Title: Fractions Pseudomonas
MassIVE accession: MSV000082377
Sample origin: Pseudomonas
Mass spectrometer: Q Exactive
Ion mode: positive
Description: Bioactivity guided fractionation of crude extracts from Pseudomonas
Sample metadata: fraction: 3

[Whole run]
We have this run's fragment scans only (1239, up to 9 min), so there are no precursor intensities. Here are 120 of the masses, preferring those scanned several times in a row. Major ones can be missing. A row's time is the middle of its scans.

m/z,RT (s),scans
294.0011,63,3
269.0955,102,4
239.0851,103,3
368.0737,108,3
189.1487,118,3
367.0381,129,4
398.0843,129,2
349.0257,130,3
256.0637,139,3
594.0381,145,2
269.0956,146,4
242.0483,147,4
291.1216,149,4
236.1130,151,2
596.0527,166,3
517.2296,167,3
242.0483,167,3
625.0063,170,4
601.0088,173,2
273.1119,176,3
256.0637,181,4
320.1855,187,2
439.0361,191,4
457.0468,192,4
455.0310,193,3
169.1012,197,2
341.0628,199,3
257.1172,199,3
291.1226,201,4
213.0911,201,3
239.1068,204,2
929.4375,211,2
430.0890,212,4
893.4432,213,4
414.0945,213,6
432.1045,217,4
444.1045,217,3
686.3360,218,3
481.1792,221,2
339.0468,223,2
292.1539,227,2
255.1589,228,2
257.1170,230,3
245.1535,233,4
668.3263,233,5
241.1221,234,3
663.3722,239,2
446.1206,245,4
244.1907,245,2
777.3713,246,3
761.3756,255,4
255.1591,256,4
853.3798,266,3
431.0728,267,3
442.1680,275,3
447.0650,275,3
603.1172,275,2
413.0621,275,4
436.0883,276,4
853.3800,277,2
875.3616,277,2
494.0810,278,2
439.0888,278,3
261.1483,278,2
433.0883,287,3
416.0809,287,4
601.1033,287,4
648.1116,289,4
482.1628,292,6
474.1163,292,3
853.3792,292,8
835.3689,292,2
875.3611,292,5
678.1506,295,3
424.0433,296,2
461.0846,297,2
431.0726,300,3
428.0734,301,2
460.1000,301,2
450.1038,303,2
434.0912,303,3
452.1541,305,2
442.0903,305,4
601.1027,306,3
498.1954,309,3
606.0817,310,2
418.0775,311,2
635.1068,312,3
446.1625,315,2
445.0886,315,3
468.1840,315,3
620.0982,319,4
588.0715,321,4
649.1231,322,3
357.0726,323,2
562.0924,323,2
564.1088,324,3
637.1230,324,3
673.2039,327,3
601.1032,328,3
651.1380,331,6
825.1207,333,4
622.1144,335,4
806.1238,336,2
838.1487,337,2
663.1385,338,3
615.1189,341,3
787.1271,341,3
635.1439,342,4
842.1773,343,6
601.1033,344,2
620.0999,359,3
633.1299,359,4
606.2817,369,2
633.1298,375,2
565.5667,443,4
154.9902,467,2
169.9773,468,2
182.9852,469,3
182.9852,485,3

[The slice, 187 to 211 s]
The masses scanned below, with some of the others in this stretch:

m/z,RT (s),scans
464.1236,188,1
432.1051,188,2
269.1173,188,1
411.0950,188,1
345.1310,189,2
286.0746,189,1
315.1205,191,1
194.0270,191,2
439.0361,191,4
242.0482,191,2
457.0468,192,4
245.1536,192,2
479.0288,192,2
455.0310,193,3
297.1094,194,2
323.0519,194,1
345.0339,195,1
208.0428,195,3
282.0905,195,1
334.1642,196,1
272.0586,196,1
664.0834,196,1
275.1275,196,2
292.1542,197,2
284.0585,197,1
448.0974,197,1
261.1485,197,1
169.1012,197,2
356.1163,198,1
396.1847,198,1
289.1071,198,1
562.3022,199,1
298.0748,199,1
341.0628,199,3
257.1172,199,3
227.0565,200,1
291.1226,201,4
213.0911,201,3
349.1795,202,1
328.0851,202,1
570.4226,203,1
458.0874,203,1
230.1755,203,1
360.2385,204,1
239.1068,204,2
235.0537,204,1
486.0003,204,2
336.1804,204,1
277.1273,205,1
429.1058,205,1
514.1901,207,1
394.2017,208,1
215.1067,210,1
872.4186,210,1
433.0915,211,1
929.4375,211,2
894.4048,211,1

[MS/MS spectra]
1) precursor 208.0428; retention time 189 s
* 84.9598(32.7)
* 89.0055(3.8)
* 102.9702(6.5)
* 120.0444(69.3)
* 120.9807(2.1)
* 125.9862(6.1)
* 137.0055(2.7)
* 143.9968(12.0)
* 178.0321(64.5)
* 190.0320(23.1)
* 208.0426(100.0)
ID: Precursor loses H2O to 190.0320, CH2O to 178.0321. Ion C10H10NO2S+, likely [M+H]+ of C10H9NO2S; structure open.
Structure candidates for C10H9NO2S [M+H]+, most likely first:
  0.06 2-(2-hydroxyphenyl)-4,5-dihydro-1,3-thiazole-4-carbaldehyde, O=CC1CSC(c2ccccc2O)=N1
  0.06 2-[5-(hydroxymethyl)-1,3-thiazol-2-yl]phenol, OCc1cnc(-c2ccccc2O)s1
  0.88 something else

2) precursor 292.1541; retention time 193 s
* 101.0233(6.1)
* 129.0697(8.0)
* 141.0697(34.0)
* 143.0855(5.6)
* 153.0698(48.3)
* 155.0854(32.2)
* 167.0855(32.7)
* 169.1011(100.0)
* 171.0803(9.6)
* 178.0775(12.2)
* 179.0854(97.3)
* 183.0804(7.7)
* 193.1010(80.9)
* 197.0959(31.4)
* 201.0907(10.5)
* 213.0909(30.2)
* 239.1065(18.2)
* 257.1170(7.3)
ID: Assigned ions: 193.1010 C15H13+, 179.0854 C14H11+, 169.1011 C13H13+. Ion C16H22NO4+, likely [M+NH4]+ of C16H18O4; structure open.

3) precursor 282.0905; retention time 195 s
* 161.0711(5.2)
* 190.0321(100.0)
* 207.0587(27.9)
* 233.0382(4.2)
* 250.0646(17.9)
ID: Fragment formulas: 250.0646 C11H12N3O2S+, 233.0382 C11H9N2O2S+, 207.0587 C10H11N2OS+, 190.0321 C10H8NOS+, 161.0711 C9H9N2O+. C12H16N3O3S+ fits the precursor's mass; [M+H]+ of C12H15N3O3S. Structure not assigned.

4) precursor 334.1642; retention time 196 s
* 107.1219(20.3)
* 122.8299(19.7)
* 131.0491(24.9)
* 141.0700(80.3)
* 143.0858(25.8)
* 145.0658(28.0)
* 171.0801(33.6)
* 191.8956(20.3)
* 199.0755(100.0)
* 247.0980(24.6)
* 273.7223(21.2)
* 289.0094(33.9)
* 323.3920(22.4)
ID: Peaks explained: 199.0755 C13H11O2+, 171.0801 C12H11O+, 145.0658 C10H9O+, 143.0858 C11H11+, 141.0700 C11H9+, 131.0491 C9H7O+. Best ion formula, uncertain: C18H24NO5+.

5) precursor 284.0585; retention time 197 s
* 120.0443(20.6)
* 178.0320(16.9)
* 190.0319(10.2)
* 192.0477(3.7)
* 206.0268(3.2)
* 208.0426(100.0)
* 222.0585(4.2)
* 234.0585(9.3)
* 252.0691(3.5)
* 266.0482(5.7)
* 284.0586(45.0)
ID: C12H14NO5S+ fits the precursor's mass; [M+H]+ of C12H13NO5S. Structure not assigned.

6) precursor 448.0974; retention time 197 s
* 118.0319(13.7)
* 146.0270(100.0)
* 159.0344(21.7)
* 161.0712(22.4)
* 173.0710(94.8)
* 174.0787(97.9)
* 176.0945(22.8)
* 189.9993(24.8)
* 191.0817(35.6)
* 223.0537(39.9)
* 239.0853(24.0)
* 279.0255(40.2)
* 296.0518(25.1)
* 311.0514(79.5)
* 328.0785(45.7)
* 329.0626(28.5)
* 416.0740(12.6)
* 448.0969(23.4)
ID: Best ion formula, uncertain: C20H22N3O5S2+. Another ion of the same compound would help confirm this.

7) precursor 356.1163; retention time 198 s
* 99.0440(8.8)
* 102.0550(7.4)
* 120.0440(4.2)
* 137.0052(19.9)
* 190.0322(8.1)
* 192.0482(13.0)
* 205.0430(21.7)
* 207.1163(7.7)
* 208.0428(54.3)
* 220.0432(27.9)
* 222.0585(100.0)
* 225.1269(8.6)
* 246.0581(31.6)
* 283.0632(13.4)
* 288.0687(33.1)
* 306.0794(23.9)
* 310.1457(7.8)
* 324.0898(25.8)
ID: Precursor loses CH4O to 324.0898. Fragments: 222.0585 C11H12NO2S+, 208.0428 C10H10NO2S+. Best ion formula, uncertain: C16H22NO6S+.

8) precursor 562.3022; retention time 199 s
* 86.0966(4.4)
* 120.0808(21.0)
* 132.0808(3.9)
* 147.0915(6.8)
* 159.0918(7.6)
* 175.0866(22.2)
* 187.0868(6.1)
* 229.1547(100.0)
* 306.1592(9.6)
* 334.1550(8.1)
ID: Peaks explained: 229.1547 C11H21N2O3+, 175.0866 C10H11N2O+. Ion C31H40N5O5+, likely [M+H]+ of C31H39N5O5; structure open.

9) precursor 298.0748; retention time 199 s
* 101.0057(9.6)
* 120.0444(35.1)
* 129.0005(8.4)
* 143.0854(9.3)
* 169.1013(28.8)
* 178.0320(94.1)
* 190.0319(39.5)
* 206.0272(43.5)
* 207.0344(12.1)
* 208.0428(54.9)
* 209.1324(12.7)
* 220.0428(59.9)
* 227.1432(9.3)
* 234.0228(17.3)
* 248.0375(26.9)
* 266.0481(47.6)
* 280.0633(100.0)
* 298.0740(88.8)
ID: Precursor loses H2O to 280.0633, CH4O to 266.0481. Peaks explained: 280.0633 C13H14NO4S+, 266.0481 C12H12NO4S+, 220.0428 C11H10NO2S+, 208.0428 C10H10NO2S+, 206.0272 C10H8NO2S+, 178.0320 C9H8NOS+. Ion C13H16NO5S+, likely [M+H]+ of C13H15NO5S; structure open.
Structure candidates for C13H15NO5S [M+H]+, most likely first:
  0.19 2-(beta-glucosyl)benzothiazole, OCC1OC(c2nc3ccccc3s2)C(O)C(O)C1O
  0.05 COc1cccc2sc(C3OC(CO)C(O)C3O)nc12
  0.03 CC(=O)c1ccc2c(c1)N(CC(O)CO)C(=O)CS2=O
  0.73 something else

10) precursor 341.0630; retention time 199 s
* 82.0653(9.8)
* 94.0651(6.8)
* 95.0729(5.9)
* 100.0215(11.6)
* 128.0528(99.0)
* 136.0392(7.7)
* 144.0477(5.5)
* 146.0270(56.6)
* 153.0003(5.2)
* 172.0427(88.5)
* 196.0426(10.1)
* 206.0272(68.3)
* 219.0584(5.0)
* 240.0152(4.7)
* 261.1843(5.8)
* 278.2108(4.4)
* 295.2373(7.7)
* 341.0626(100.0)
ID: Peaks explained: 172.0427 C7H10NO2S+, 128.0528 C6H10NS+. Ion C14H17N2O4S2+, likely [M+H]+ of C14H16N2O4S2; structure open. Likely class: Carboxylic acids and derivatives.

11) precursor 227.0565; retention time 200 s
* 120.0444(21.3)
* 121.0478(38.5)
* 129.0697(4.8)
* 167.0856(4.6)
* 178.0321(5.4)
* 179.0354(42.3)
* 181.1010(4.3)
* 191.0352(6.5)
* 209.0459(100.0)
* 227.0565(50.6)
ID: Precursor loses H2O to 209.0459. Ion formula C10H12NO3S+; adduct and structure open. What was isolated is the M+1 isotope of that ion.

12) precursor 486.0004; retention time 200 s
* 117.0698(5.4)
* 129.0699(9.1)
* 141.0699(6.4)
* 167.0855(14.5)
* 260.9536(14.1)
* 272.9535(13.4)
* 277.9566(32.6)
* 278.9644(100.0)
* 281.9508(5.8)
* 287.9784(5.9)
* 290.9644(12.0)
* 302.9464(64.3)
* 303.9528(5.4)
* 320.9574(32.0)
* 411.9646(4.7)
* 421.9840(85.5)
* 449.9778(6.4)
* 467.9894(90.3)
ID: Reads as inorganic or metal-containing ion.

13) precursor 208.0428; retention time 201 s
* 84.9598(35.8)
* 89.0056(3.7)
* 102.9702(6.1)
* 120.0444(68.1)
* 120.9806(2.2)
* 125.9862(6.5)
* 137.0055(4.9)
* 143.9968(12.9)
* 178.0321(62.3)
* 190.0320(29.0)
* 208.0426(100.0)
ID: Precursor loses H2O to 190.0320, CH2O to 178.0321. Assigned ions: 190.0320 C10H8NOS+, 178.0321 C9H8NOS+, 137.0055 C7H5OS+, 120.0444 C7H6NO+, 89.0056 C3H5OS+. Ion C10H10NO2S+, likely [M+H]+ of C10H9NO2S; structure open.
Structure candidates for C10H9NO2S [M+H]+, most likely first:
  0.06 2-(2-hydroxyphenyl)-4,5-dihydro-1,3-thiazole-4-carbaldehyde, O=CC1CSC(c2ccccc2O)=N1
  0.06 2-[5-(hydroxymethyl)-1,3-thiazol-2-yl]phenol, OCc1cnc(-c2ccccc2O)s1
  0.88 something else

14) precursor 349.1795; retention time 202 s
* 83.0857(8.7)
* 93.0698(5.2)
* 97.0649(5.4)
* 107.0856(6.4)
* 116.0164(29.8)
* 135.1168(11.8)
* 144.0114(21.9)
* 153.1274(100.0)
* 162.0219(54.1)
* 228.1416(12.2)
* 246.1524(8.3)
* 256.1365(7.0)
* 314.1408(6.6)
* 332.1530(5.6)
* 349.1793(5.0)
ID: Assigned ions: 162.0219 C5H8NO3S+, 153.1274 C10H17O+, 144.0114 C5H6NO2S+, 116.0164 C4H6NOS+. Ion C15H29N2O5S+, likely [M+H]+ of C15H28N2O5S; structure open.

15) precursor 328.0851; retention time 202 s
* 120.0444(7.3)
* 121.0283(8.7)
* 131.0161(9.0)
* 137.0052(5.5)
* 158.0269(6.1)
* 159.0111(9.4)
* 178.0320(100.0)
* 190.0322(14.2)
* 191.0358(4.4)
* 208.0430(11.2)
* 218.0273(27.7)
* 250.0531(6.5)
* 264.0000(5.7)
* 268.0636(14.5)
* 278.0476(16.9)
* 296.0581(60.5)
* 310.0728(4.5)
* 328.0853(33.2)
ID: Assigned ions: 296.0581 C13H14NO5S+, 278.0476 C13H12NO4S+, 218.0273 C11H8NO2S+, 178.0320 C9H8NOS+. Ion C14H18NO6S+, likely [M+H]+ of C14H17NO6S; structure open.

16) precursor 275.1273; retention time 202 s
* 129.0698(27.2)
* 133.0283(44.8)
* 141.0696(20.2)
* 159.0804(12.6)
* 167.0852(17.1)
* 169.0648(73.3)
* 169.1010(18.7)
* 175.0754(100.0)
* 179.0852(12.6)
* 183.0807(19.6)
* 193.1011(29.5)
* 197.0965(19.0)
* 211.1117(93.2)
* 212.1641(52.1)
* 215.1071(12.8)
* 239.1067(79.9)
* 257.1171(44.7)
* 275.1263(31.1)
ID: Assigned ions: 257.1171 C16H17O3+, 239.1067 C16H15O2+, 211.1117 C15H15O+, 175.0754 C11H11O2+, 169.0648 C12H9O+, 133.0283 C8H5O2+. Ion formula C16H19O4+; adduct and structure open.

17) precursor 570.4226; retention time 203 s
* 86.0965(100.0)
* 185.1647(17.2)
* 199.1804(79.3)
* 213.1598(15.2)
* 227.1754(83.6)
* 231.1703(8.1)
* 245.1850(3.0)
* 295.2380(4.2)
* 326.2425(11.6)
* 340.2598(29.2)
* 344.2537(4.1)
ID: Assigned ions: 227.1754 C12H23N2O2+, 199.1804 C11H23N2O+, 86.0965 C5H12N+. Ion C29H56N5O6+, likely [M+H]+ of C29H55N5O6; structure open.

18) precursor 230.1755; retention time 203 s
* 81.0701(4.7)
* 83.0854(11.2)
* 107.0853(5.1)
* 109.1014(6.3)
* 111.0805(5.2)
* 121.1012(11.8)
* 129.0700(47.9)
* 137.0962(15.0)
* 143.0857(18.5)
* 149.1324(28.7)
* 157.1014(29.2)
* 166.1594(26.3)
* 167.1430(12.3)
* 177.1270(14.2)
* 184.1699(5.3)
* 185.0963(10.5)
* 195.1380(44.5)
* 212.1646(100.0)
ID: Ion formula C12H24NO3+; adduct and structure open.

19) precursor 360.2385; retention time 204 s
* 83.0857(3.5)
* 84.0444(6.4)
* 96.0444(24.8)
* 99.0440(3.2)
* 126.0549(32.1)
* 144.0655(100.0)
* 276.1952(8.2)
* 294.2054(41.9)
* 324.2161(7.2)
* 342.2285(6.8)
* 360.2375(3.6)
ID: Assigned ions: 324.2161 C18H30NO4+, 294.2054 C17H28NO3+, 276.1952 C17H26NO2+, 144.0655 C6H10NO3+, 126.0549 C6H8NO2+, 96.0444 C5H6NO+. Ion formula C18H34NO6+; adduct and structure open.

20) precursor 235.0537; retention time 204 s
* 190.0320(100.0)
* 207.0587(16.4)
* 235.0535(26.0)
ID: Precursor loses CO to 207.0587, CH3NO to 190.0320. Peaks explained: 207.0587 C10H11N2OS+, 190.0320 C10H8NOS+. Ion C11H11N2O2S+, likely [M+H]+ of C11H10N2O2S; structure open.

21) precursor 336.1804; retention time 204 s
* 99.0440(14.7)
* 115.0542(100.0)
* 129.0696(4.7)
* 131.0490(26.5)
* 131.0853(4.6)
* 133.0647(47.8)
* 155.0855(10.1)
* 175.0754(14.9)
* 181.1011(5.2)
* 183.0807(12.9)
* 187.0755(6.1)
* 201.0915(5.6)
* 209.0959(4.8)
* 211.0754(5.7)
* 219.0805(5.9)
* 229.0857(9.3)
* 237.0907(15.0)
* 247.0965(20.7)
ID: Peaks explained: 247.0965 C14H15O4+, 133.0647 C9H9O+, 131.0490 C9H7O+, 115.0542 C9H7+. Ion formula C18H26NO5+; adduct and structure open.

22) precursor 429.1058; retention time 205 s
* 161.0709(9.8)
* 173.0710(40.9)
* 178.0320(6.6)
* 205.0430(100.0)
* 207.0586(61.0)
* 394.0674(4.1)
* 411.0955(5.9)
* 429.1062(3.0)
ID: Assigned product ions: 411.0955 C20H19N4O2S2+, 207.0586 C10H11N2OS+, 205.0430 C10H9N2OS+, 178.0320 C9H8NOS+, 173.0710 C10H9N2O+, 161.0709 C9H9N2O+. Best ion formula, uncertain: C20H21N4O3S2+.

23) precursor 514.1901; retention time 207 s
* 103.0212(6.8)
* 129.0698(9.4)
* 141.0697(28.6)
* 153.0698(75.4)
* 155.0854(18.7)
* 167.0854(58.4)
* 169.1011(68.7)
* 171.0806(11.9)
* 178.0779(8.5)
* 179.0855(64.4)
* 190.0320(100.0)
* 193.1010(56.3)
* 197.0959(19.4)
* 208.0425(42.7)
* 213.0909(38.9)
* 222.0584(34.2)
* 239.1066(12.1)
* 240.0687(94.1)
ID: Low-mass fragments fit 169.1011 C13H13+, 155.0854 C12H11+, 141.0697 C11H9+, 129.0698 C10H9+. Candidate ion formulas, none certain: C27H32NO7S+ 0.45.

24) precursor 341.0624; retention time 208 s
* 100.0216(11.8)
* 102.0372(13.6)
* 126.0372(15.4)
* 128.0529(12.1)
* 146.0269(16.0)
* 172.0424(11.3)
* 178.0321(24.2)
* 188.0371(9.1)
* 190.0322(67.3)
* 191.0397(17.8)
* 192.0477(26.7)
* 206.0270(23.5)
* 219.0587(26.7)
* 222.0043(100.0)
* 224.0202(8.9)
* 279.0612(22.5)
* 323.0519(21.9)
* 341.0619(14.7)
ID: Precursor loses H2O to 323.0519. Fragments: 222.0043 C10H8NOS2+, 190.0322 C10H8NOS+. Ion C14H17N2O4S2+, likely [M+H]+ of C14H16N2O4S2; structure open.

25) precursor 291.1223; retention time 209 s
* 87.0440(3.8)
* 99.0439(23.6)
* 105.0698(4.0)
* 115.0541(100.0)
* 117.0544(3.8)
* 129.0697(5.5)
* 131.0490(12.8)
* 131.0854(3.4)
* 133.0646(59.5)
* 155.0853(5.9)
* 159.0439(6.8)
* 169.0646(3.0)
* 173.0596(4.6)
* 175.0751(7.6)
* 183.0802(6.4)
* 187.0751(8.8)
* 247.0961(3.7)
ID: Ion formula C16H19O5+; adduct and structure open.

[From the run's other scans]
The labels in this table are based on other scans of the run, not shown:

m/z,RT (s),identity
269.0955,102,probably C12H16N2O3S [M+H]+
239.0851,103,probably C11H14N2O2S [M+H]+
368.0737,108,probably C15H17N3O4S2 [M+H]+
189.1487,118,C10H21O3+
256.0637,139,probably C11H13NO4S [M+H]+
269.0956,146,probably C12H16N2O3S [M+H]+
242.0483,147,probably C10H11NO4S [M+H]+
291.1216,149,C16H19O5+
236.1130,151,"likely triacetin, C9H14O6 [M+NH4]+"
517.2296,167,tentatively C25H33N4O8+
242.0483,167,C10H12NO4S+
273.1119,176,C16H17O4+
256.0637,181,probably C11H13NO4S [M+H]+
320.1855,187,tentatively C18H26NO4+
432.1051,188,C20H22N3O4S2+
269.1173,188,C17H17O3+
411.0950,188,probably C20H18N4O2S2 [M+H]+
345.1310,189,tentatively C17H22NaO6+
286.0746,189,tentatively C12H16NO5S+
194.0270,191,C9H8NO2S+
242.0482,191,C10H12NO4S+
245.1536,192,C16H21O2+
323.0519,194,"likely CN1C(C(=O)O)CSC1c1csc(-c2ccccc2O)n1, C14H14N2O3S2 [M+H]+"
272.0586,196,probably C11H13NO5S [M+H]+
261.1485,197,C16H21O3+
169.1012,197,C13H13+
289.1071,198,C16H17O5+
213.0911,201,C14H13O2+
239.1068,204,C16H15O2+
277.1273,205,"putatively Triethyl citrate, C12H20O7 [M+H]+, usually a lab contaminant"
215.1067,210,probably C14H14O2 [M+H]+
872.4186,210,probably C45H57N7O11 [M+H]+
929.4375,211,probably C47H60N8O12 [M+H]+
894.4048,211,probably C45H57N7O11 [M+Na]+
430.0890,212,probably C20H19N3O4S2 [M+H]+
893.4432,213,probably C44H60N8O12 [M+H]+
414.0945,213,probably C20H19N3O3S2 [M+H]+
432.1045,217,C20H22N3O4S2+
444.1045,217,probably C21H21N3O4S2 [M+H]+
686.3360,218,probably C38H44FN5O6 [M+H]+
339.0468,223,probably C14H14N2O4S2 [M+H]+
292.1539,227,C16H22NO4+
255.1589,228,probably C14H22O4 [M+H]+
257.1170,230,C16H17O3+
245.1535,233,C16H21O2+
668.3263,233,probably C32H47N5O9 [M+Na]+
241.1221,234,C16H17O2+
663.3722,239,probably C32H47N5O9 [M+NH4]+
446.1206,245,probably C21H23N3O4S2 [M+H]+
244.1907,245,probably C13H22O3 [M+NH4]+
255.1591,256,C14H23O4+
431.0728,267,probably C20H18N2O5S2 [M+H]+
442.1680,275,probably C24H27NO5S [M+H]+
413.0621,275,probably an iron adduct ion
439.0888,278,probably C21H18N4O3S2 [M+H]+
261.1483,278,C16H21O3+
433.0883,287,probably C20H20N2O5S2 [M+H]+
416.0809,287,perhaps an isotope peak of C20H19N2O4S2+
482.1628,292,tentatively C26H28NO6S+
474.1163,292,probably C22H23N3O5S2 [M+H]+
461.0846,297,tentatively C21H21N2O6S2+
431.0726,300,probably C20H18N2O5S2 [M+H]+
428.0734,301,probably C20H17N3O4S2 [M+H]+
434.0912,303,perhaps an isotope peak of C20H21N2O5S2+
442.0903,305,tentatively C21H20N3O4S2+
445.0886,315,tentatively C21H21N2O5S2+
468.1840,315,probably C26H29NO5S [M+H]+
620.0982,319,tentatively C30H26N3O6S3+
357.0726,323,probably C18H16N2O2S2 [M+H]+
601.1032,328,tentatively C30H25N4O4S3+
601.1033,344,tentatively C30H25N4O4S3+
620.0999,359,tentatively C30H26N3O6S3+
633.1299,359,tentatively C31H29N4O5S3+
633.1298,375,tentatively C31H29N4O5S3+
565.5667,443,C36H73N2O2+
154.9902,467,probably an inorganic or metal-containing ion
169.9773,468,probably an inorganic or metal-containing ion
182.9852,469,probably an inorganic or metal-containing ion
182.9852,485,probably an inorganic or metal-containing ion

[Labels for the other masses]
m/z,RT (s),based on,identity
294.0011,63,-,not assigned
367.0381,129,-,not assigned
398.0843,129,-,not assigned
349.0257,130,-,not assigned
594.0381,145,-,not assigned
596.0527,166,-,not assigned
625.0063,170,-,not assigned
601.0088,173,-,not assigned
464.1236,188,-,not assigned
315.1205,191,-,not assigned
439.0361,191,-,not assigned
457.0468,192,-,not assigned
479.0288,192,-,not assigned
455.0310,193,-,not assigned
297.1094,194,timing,probably [M+Na]+ of the molecule that gives 292.1542 (C16H18O4)
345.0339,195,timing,probably [M+Na]+ of the molecule that gives 323.0519 (likely CN1C(C(=O)O)CSC1c1csc(-c2ccccc2O)n1)
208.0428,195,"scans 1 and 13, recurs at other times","probably C10H9NO2S [M+H]+ (perhaps background, or a peak's tail)"
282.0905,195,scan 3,probably C12H15N3O3S [M+H]+
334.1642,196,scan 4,tentatively C18H24NO5+
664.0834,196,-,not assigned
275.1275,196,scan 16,C16H19O4+
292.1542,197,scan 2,probably C16H18O4 [M+NH4]+
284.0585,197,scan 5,probably C12H13NO5S [M+H]+
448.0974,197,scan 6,tentatively C20H22N3O5S2+
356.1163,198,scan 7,tentatively C16H22NO6S+
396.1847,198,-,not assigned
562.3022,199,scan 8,probably C31H39N5O5 [M+H]+
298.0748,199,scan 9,probably C13H15NO5S [M+H]+
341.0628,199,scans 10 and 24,probably C14H16N2O4S2 [M+H]+
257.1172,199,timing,probably [M+H-H2O]+ of the molecule that gives 292.1542 (C16H18O4)
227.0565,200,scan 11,perhaps an isotope peak of C10H12NO3S+
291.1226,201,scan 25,C16H19O5+
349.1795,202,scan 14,probably C15H28N2O5S [M+H]+
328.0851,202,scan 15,probably C14H17NO6S [M+H]+
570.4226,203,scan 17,probably C29H55N5O6 [M+H]+
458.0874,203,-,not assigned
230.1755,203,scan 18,C12H24NO3+
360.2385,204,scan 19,C18H34NO6+
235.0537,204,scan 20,probably C11H10N2O2S [M+H]+
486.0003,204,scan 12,probably an inorganic or metal-containing ion
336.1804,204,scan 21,C18H26NO5+
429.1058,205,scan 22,tentatively C20H21N4O3S2+
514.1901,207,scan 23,not assigned
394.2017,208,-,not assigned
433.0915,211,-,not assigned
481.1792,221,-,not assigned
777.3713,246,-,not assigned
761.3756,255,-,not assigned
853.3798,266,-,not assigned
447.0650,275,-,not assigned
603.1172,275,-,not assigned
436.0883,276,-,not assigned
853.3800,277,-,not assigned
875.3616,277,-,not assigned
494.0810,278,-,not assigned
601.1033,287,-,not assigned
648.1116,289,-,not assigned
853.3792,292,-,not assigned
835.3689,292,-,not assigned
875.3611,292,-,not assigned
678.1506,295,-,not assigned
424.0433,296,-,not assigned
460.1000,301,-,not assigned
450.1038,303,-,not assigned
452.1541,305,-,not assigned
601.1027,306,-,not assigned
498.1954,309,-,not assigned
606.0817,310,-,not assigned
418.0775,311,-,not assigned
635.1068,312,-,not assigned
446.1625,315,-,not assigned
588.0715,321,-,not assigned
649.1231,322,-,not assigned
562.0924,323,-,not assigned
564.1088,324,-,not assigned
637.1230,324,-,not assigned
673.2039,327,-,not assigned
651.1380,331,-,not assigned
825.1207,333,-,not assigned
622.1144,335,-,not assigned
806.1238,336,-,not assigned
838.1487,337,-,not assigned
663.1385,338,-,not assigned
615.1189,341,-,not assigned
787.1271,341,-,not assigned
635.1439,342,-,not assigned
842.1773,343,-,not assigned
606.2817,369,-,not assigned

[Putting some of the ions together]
- At 194 s, 2 masses probably come from one molecule, likely CN1C(C(=O)O)CSC1c1csc(-c2ccccc2O)n1 (C14H14N2O3S2): 323.0519 [M+H]+ and 345.0339 [M+Na]+.
- At 197 s, 3 masses probably come from one molecule, C16H18O4: 292.1542 [M+NH4]+, 297.1094 [M+Na]+ and 257.1172 [M+H-H2O]+.